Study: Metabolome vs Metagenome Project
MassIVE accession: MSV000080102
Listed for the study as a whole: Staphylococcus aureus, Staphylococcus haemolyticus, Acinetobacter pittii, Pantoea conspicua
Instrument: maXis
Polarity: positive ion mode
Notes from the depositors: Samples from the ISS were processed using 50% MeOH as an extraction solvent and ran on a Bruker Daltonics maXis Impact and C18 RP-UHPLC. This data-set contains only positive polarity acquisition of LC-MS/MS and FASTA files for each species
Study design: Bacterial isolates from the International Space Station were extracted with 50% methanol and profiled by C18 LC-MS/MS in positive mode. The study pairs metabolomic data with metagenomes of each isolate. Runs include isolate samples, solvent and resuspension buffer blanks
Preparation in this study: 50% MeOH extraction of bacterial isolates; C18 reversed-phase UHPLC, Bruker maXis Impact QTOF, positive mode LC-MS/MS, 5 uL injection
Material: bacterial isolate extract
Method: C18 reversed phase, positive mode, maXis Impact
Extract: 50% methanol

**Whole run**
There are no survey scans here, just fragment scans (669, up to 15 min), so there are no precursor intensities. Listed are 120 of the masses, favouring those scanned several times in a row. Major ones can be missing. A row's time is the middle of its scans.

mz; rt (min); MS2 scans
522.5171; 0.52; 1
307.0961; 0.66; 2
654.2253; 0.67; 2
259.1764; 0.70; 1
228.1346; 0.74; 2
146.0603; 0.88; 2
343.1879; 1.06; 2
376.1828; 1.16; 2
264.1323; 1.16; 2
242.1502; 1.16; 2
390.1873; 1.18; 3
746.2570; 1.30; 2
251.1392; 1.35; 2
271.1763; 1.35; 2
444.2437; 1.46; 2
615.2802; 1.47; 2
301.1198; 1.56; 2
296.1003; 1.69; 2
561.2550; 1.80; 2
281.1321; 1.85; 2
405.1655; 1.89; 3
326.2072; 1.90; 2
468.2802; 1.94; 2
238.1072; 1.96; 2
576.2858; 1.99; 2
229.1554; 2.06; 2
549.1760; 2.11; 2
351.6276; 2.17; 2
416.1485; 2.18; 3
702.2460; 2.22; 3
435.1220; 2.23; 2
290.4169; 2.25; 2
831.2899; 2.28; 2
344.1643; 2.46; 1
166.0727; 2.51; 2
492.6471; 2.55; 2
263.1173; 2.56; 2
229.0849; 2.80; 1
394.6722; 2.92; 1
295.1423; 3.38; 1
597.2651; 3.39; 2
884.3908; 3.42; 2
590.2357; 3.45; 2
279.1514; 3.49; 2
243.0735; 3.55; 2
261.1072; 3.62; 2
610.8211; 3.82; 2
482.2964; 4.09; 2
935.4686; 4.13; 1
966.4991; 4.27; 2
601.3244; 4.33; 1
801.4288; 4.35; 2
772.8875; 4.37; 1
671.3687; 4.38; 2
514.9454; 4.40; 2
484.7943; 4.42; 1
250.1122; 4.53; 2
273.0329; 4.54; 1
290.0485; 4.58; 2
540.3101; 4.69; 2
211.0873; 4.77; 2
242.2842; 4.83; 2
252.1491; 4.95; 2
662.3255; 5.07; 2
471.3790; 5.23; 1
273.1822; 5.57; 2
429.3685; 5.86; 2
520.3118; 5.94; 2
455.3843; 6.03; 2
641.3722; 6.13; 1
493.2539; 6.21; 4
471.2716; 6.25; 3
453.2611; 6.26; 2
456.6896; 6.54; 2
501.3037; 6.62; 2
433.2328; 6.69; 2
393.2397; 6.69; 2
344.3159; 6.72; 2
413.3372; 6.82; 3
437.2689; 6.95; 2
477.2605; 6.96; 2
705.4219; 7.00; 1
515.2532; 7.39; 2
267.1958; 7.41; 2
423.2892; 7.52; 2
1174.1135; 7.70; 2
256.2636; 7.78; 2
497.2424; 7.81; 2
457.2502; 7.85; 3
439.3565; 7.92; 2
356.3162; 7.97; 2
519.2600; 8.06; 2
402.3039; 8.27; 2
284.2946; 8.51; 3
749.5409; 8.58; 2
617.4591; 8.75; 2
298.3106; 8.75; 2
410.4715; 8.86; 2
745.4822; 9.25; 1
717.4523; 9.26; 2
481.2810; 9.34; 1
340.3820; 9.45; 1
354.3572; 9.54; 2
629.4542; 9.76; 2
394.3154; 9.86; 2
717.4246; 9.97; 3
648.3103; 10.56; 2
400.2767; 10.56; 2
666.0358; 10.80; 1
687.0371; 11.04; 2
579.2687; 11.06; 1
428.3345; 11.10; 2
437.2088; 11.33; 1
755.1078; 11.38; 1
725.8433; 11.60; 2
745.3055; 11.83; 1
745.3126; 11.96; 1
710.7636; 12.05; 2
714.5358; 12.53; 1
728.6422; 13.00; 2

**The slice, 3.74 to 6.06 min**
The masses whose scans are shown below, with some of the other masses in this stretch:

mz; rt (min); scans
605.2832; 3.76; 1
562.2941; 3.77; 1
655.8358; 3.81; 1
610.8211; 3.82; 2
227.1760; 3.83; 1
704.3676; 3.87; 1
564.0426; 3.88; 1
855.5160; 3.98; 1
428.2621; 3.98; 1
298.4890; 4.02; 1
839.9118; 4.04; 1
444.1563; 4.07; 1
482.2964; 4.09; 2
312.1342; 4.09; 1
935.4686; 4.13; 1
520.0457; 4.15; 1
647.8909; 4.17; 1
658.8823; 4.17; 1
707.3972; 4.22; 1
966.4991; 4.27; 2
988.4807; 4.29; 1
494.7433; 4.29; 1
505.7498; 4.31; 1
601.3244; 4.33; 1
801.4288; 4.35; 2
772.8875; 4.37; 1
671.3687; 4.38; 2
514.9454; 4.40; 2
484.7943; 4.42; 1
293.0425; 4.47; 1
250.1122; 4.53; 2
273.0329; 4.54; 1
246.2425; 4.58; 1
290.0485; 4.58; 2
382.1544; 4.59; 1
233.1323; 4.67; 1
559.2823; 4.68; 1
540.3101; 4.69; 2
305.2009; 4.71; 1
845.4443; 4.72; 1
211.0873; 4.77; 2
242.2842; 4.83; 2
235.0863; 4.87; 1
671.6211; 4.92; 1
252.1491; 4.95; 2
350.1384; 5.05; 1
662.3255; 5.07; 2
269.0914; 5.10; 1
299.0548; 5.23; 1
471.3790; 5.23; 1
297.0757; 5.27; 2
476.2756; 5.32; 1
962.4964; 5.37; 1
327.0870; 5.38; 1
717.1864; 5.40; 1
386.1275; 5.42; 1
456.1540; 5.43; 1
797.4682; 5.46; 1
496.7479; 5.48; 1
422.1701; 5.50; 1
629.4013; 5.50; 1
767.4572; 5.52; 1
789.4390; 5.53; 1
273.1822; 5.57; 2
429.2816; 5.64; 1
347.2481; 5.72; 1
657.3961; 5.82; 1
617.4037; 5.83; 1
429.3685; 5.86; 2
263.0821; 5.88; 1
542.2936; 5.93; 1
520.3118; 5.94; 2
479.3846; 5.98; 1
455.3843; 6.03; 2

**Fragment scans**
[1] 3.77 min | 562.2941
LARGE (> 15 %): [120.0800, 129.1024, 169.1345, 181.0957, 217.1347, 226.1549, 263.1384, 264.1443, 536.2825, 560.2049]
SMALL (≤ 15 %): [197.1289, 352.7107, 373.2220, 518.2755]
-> By mass alone: 129.1024 C6H13N2O+, 120.0800 C8H10N+. Possible markers: 120.0800 (phenylalanine immonium). No confident formula. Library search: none.

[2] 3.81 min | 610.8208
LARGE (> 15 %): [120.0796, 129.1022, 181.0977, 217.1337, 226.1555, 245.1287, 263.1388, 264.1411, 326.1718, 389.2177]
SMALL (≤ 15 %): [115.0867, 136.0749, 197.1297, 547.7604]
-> By mass alone: 115.0867 C5H11N2O+. No confident formula. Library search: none.

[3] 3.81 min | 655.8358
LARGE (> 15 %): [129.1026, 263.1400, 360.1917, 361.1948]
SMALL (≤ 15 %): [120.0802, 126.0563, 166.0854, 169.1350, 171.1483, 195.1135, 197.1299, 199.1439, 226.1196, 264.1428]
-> By mass alone: 129.1026 C6H13N2O+, 120.0802 C8H10N+. No confident formula. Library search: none.

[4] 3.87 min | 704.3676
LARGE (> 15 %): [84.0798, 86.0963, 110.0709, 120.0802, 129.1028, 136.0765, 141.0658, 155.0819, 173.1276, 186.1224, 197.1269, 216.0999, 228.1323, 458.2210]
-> By mass alone: 141.0658 C6H9N2O2+, 136.0765 C8H10NO+, 129.1028 C6H13N2O+, 120.0802 C8H10N+, 110.0709 C5H8N3+, 86.0963 C5H12N+, 84.0798 C5H10N+. Possible markers: 136.0765 (tyrosine immonium), 120.0802 (phenylalanine immonium), 110.0709 (histidine immonium). No confident formula. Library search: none.

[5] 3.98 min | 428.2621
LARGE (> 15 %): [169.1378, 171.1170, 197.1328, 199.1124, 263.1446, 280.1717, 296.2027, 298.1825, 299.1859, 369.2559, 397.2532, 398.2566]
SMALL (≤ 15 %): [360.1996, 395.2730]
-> Neutral losses: C5H8 to 360.1996. By mass alone: 171.1170 C13H15+. No confident formula. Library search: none.

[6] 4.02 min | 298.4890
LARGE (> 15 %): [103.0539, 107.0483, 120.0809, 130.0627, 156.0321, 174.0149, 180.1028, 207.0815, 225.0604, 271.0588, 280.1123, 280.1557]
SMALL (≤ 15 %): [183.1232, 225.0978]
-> No confident formula. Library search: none.

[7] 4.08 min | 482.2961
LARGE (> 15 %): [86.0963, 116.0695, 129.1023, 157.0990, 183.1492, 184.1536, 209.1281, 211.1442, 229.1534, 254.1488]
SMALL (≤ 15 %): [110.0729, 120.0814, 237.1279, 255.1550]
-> By mass alone: 129.1023 C6H13N2O+, 120.0814 C8H10N+, 116.0695 C5H10NO2+, 86.0963 C5H12N+. Possible markers: 86.0963 (leucine or isoleucine immonium). No confident formula. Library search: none.

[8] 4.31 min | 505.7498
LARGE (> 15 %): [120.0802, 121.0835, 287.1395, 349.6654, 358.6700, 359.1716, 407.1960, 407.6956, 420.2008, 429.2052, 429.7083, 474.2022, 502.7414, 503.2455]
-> By mass alone: 120.0802 C8H10N+. Possible markers: 120.0802 (phenylalanine immonium). No confident formula. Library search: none.

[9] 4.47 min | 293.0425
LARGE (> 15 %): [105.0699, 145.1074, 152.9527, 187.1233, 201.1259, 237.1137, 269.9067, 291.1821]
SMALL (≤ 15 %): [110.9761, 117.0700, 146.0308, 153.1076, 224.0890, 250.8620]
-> By mass alone: 105.0699 C8H9+. No confident formula. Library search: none.

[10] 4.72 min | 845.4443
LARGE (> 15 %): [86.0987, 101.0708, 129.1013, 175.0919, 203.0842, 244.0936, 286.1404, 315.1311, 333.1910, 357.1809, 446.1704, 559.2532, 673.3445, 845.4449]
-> By mass alone: 101.0708 C4H9N2O+. No confident formula. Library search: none.

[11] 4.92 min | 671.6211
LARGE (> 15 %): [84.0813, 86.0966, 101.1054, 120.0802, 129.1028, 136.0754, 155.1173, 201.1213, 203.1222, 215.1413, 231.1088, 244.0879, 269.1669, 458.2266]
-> By mass alone: 129.1028 C6H13N2O+, 120.0802 C8H10N+, 86.0966 C5H12N+, 84.0813 C5H10N+. Possible markers: 120.0802 (phenylalanine immonium), 86.0966 (leucine or isoleucine immonium), 84.0813 (lysine or pipecolate immonium). No confident formula. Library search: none.

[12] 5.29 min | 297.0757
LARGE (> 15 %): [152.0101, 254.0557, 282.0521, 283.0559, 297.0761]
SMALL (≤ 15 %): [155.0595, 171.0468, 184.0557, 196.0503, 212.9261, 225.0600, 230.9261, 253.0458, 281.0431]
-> C17H13O5+; most likely C17H12O5 as [M+H]+. No structure assigned.
Assigned peaks: 152.0101 = C7H4O4+• | 254.0557 = C15H10O4+• | 281.0431 = C16H9O5+ | 282.0521 = C16H10O5+• | 297.0761 = precursor

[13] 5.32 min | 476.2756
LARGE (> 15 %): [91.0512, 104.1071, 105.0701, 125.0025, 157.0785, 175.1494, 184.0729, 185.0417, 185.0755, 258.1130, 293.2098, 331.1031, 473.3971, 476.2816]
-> Best ion formula, uncertain: C21H44NNaO7P+.

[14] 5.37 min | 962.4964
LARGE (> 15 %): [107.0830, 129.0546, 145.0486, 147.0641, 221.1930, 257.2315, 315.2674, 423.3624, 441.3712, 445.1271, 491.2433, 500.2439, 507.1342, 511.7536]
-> Best ion formula, uncertain: C46H76NO20+. Class: Steroids and steroid derivatives.
Assigned peaks: 129.0546 = C6H9O3+ | 145.0486 = C6H9O4+ | 147.0641 = C6H11O4+ | 315.2674 = C22H35O+ | 423.3624 = C30H47O+ | 441.3712 = C30H49O2+ | 445.1271 = C26H21O7+ | 491.2433 = C30H35O6+ | 500.2439 = C31H34NO5+

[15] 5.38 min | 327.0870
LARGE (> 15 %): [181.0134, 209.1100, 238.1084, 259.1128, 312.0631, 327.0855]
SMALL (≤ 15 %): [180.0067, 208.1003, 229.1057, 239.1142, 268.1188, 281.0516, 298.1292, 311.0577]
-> Best ion formula, uncertain: C18H15O6+.
Assigned peaks: 181.0134 = C8H5O5+ | 312.0631 = C17H12O6+• | 327.0855 = precursor

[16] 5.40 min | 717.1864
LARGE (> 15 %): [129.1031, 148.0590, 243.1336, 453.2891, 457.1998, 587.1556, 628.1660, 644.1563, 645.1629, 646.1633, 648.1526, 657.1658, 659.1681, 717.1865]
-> Neutral losses: C2H4O2 to 657.1658. By mass alone: 129.1031 C6H13N2O+. No confident formula. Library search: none.

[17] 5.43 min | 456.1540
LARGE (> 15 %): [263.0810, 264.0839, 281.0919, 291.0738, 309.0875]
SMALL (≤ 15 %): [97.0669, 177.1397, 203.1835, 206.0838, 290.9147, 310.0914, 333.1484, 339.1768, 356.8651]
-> C26H22N3O5+; most likely C26H21N3O5 as [M+H]+. No structure assigned. This scan alone may not settle the call.
Assigned peaks: 263.0810 = C16H11N2O2+ | 281.0919 = C16H13N2O3+ | 309.0875 = C17H13N2O4+
Structure candidates for C26H21N3O5 [M+H]+, most likely first: 0.17 O=C(NC(Cc1ccccc1)C(=O)O)c1cc2c([nH]c3ccccc32)c(-c2ccc(CO)o2)n1 (in silico) | 0.83 other

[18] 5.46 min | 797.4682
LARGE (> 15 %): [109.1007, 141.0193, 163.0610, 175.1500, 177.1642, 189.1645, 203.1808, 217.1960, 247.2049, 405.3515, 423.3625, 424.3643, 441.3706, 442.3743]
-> Tentatively Soyasaponin III, CC1(C)CC(O)C2(C)CCC3(C)C(=CCC4C5(C)CCC(OC6OC(C(=O)O)C(O)C(O)C6OC6OC(CO)C(O)C(O)C6O)C(C)(CO)C5CCC43C)C2C1 or a related isomer (C42H68O14, [M+H]+). Class: Prenol lipids.
Assigned peaks: 109.1007 = C8H13+ | 177.1642 = C13H21+ | 189.1645 = C14H21+ | 217.1960 = C16H25+ | 247.2049 = C17H27O+ | 405.3515 = C30H45+ | 423.3625 = C30H47O+ | 441.3706 = C30H49O2+

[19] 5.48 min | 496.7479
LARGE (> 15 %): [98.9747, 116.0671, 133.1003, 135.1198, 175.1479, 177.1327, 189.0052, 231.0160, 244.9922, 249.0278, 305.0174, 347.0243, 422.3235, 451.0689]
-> By mass alone: 133.1003 C10H13+. No confident formula. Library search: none.

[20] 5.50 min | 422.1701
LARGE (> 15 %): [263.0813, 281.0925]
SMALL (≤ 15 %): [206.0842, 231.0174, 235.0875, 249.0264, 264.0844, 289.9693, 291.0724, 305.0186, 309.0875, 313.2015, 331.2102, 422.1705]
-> C23H24N3O5+; most likely C23H23N3O5 as [M+H]+. No structure assigned.
Assigned peaks: 206.0842 = C14H10N2+• | 235.0875 = C15H11N2O+ | 263.0813 = C16H11N2O2+ | 281.0925 = C16H13N2O3+ | 309.0875 = C17H13N2O4+ | 422.1705 = precursor

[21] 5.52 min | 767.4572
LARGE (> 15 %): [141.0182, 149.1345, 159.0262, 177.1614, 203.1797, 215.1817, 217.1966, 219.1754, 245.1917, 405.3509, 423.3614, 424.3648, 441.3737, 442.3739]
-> Best ion formula, uncertain: C41H67O13+. This scan alone may not settle the call.
Assigned peaks: 141.0182 = C6H5O4+ | 203.1797 = C15H23+ | 219.1754 = C15H23O+ | 405.3509 = C30H45+ | 423.3614 = C30H47O+ | 441.3737 = C30H49O2+

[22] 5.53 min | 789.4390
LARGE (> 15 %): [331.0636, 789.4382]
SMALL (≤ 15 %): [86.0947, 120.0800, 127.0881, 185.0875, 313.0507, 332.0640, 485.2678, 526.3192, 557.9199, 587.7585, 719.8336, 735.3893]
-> By mass alone: 120.0800 C8H10N+. Possible markers: 120.0800 (phenylalanine immonium). No confident formula. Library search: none.

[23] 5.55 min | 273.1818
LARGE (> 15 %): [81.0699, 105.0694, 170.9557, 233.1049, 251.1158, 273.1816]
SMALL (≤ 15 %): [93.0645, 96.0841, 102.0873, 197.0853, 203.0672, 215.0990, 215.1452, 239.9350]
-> Ion formula C16H26NaO2+; adduct and structure open. This ion alone may not settle the call. Some main peaks are unassigned, so the spectrum may be mixed.

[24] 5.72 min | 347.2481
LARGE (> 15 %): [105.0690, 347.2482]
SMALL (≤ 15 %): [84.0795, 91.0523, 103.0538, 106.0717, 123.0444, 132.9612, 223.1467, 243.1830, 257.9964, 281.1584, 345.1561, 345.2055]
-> Best ion formula, uncertain: C24H31N2+.
Assigned peaks: 103.0538 = C8H7+ | 105.0690 = C8H9+ | 223.1467 = C17H19+ | 347.2482 = precursor

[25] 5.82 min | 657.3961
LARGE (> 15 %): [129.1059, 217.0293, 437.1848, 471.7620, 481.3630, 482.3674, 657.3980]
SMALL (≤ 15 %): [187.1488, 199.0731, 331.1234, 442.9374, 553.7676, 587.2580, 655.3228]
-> Best ion formula, uncertain: C36H58NaO9+. This scan alone may not settle the call. Some main peaks are unassigned, so the spectrum may be mixed.

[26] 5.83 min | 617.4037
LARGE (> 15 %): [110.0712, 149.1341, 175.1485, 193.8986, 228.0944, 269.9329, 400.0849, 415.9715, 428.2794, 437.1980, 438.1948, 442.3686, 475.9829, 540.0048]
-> Best ion formula, uncertain: C36H57O8+. Some main peaks are unassigned, so the spectrum may be mixed.

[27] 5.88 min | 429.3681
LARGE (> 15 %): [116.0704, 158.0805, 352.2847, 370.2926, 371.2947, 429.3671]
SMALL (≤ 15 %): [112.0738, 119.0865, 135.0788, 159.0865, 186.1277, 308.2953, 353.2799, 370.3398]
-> Neutral losses: C3H9N to 370.2926. By mass alone: 116.0704 C5H10NO2+. Ranked ion formulas (unconfirmed): C24H49N2O4+, score 0.30. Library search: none.

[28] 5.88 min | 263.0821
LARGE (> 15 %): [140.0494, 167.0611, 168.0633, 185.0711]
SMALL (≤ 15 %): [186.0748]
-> Tentatively furan-2-yl(9H-pyrido[3,4-b]indol-1-yl)methanone, O=C(c1ccco1)c1nccc2c1[nH]c1ccccc12 (C16H10N2O2, [M+H]+).
Assigned peaks: 140.0494 = C10H6N+ | 167.0611 = C11H7N2+
Structure candidates for C16H10N2O2 [M+H]+, most likely first: 0.66 furan-2-yl(9H-pyrido[3,4-b]indol-1-yl)methanone, O=C(c1ccco1)c1nccc2c1[nH]c1ccccc12 | 0.03 furan-2-yl(pyrrolo[1,2-a]quinoxalin-4-yl)methanone, O=C(c1ccco1)c1nc2ccccc2n2cccc12 | 0.31 other

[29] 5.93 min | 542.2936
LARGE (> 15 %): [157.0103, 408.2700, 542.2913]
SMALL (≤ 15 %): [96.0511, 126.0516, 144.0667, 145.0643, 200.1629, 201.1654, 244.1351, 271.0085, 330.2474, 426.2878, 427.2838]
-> Ion formula C25H45NNaO10+; adduct and structure open. This ion alone may not settle the call.

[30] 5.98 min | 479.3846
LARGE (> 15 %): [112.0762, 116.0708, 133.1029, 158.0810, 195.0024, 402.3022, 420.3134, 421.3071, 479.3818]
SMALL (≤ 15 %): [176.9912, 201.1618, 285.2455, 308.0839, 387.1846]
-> By mass alone: 116.0708 C5H10NO2+, 112.0762 C6H10NO+. No confident formula. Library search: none.

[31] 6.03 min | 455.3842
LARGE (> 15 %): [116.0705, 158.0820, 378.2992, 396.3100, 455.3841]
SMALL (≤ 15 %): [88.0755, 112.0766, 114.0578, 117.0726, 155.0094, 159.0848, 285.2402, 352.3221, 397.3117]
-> Best ion formula, uncertain: C26H51N2O4+. This scan alone may not settle the call.
Assigned peaks: 88.0755 = C4H10NO+ | 116.0705 = C5H10NO2+ | 352.3221 = C22H42NO2+ | 378.2992 = C23H40NO3+ | 396.3100 = C23H42NO4+ | 455.3841 = precursor

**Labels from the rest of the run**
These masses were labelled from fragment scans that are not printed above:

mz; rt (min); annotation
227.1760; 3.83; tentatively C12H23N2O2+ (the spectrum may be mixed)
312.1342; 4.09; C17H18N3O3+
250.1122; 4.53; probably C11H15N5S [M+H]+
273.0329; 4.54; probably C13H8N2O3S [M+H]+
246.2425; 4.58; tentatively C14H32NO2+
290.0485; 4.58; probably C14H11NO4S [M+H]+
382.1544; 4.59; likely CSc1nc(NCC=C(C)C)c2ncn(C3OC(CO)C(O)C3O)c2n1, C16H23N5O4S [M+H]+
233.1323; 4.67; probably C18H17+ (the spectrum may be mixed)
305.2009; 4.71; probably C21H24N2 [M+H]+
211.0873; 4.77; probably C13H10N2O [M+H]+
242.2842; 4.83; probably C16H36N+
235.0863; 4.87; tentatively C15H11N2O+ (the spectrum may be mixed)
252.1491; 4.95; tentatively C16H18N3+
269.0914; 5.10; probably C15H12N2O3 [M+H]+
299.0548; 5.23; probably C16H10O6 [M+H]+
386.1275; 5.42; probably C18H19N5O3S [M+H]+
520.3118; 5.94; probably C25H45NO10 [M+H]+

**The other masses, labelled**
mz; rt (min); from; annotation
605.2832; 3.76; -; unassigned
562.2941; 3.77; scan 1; unassigned
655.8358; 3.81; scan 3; unassigned
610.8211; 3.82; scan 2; unassigned
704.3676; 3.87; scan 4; unassigned
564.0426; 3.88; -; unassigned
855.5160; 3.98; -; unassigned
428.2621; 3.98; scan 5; unassigned
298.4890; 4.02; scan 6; unassigned
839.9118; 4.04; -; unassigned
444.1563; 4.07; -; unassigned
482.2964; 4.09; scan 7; unassigned
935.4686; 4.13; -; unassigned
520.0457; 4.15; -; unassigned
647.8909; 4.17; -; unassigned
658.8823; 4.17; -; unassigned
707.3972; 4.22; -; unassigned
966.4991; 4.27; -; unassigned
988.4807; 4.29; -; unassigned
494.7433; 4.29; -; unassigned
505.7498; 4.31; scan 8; unassigned
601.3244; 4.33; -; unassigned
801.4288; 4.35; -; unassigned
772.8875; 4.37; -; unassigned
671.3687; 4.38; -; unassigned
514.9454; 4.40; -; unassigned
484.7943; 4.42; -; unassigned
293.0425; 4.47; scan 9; unassigned
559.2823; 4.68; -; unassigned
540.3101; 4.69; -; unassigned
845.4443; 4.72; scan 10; unassigned
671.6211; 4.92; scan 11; unassigned
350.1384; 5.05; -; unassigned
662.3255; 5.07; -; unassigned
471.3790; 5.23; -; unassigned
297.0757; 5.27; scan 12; probably C17H12O5 [M+H]+
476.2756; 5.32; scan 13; tentatively C21H44NNaO7P+
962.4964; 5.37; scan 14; tentatively C46H76NO20+
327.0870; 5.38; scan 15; tentatively C18H15O6+
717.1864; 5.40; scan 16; unassigned
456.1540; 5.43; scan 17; probably C26H21N3O5 [M+H]+
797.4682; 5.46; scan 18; tentatively Soyasaponin III or an isomer, C42H68O14 [M+H]+
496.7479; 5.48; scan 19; unassigned
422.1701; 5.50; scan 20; probably C23H23N3O5 [M+H]+
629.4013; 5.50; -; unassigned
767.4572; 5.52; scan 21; tentatively C41H67O13+
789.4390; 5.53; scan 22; unassigned
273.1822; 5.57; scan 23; probably C16H26NaO2+ (the spectrum may be mixed)
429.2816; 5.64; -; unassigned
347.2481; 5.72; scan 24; tentatively C24H31N2+
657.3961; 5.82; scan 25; tentatively C36H58NaO9+ (the spectrum may be mixed)
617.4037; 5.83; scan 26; tentatively C36H57O8+ (the spectrum may be mixed)
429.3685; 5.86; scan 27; unassigned
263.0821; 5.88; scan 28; tentatively furan-2-yl(9H-pyrido[3,4-b]indol-1-yl)methanone, C16H10N2O2 [M+H]+
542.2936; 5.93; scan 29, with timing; probably [M+Na]+ of the molecule that gives 520.3118 (C25H45NO10)
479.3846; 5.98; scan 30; unassigned
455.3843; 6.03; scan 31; tentatively C26H51N2O4+

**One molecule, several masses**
- At 5.94 min, 2 masses probably come from one molecule, C25H45NO10: 520.3118 [M+H]+ and 542.2936 [M+Na]+.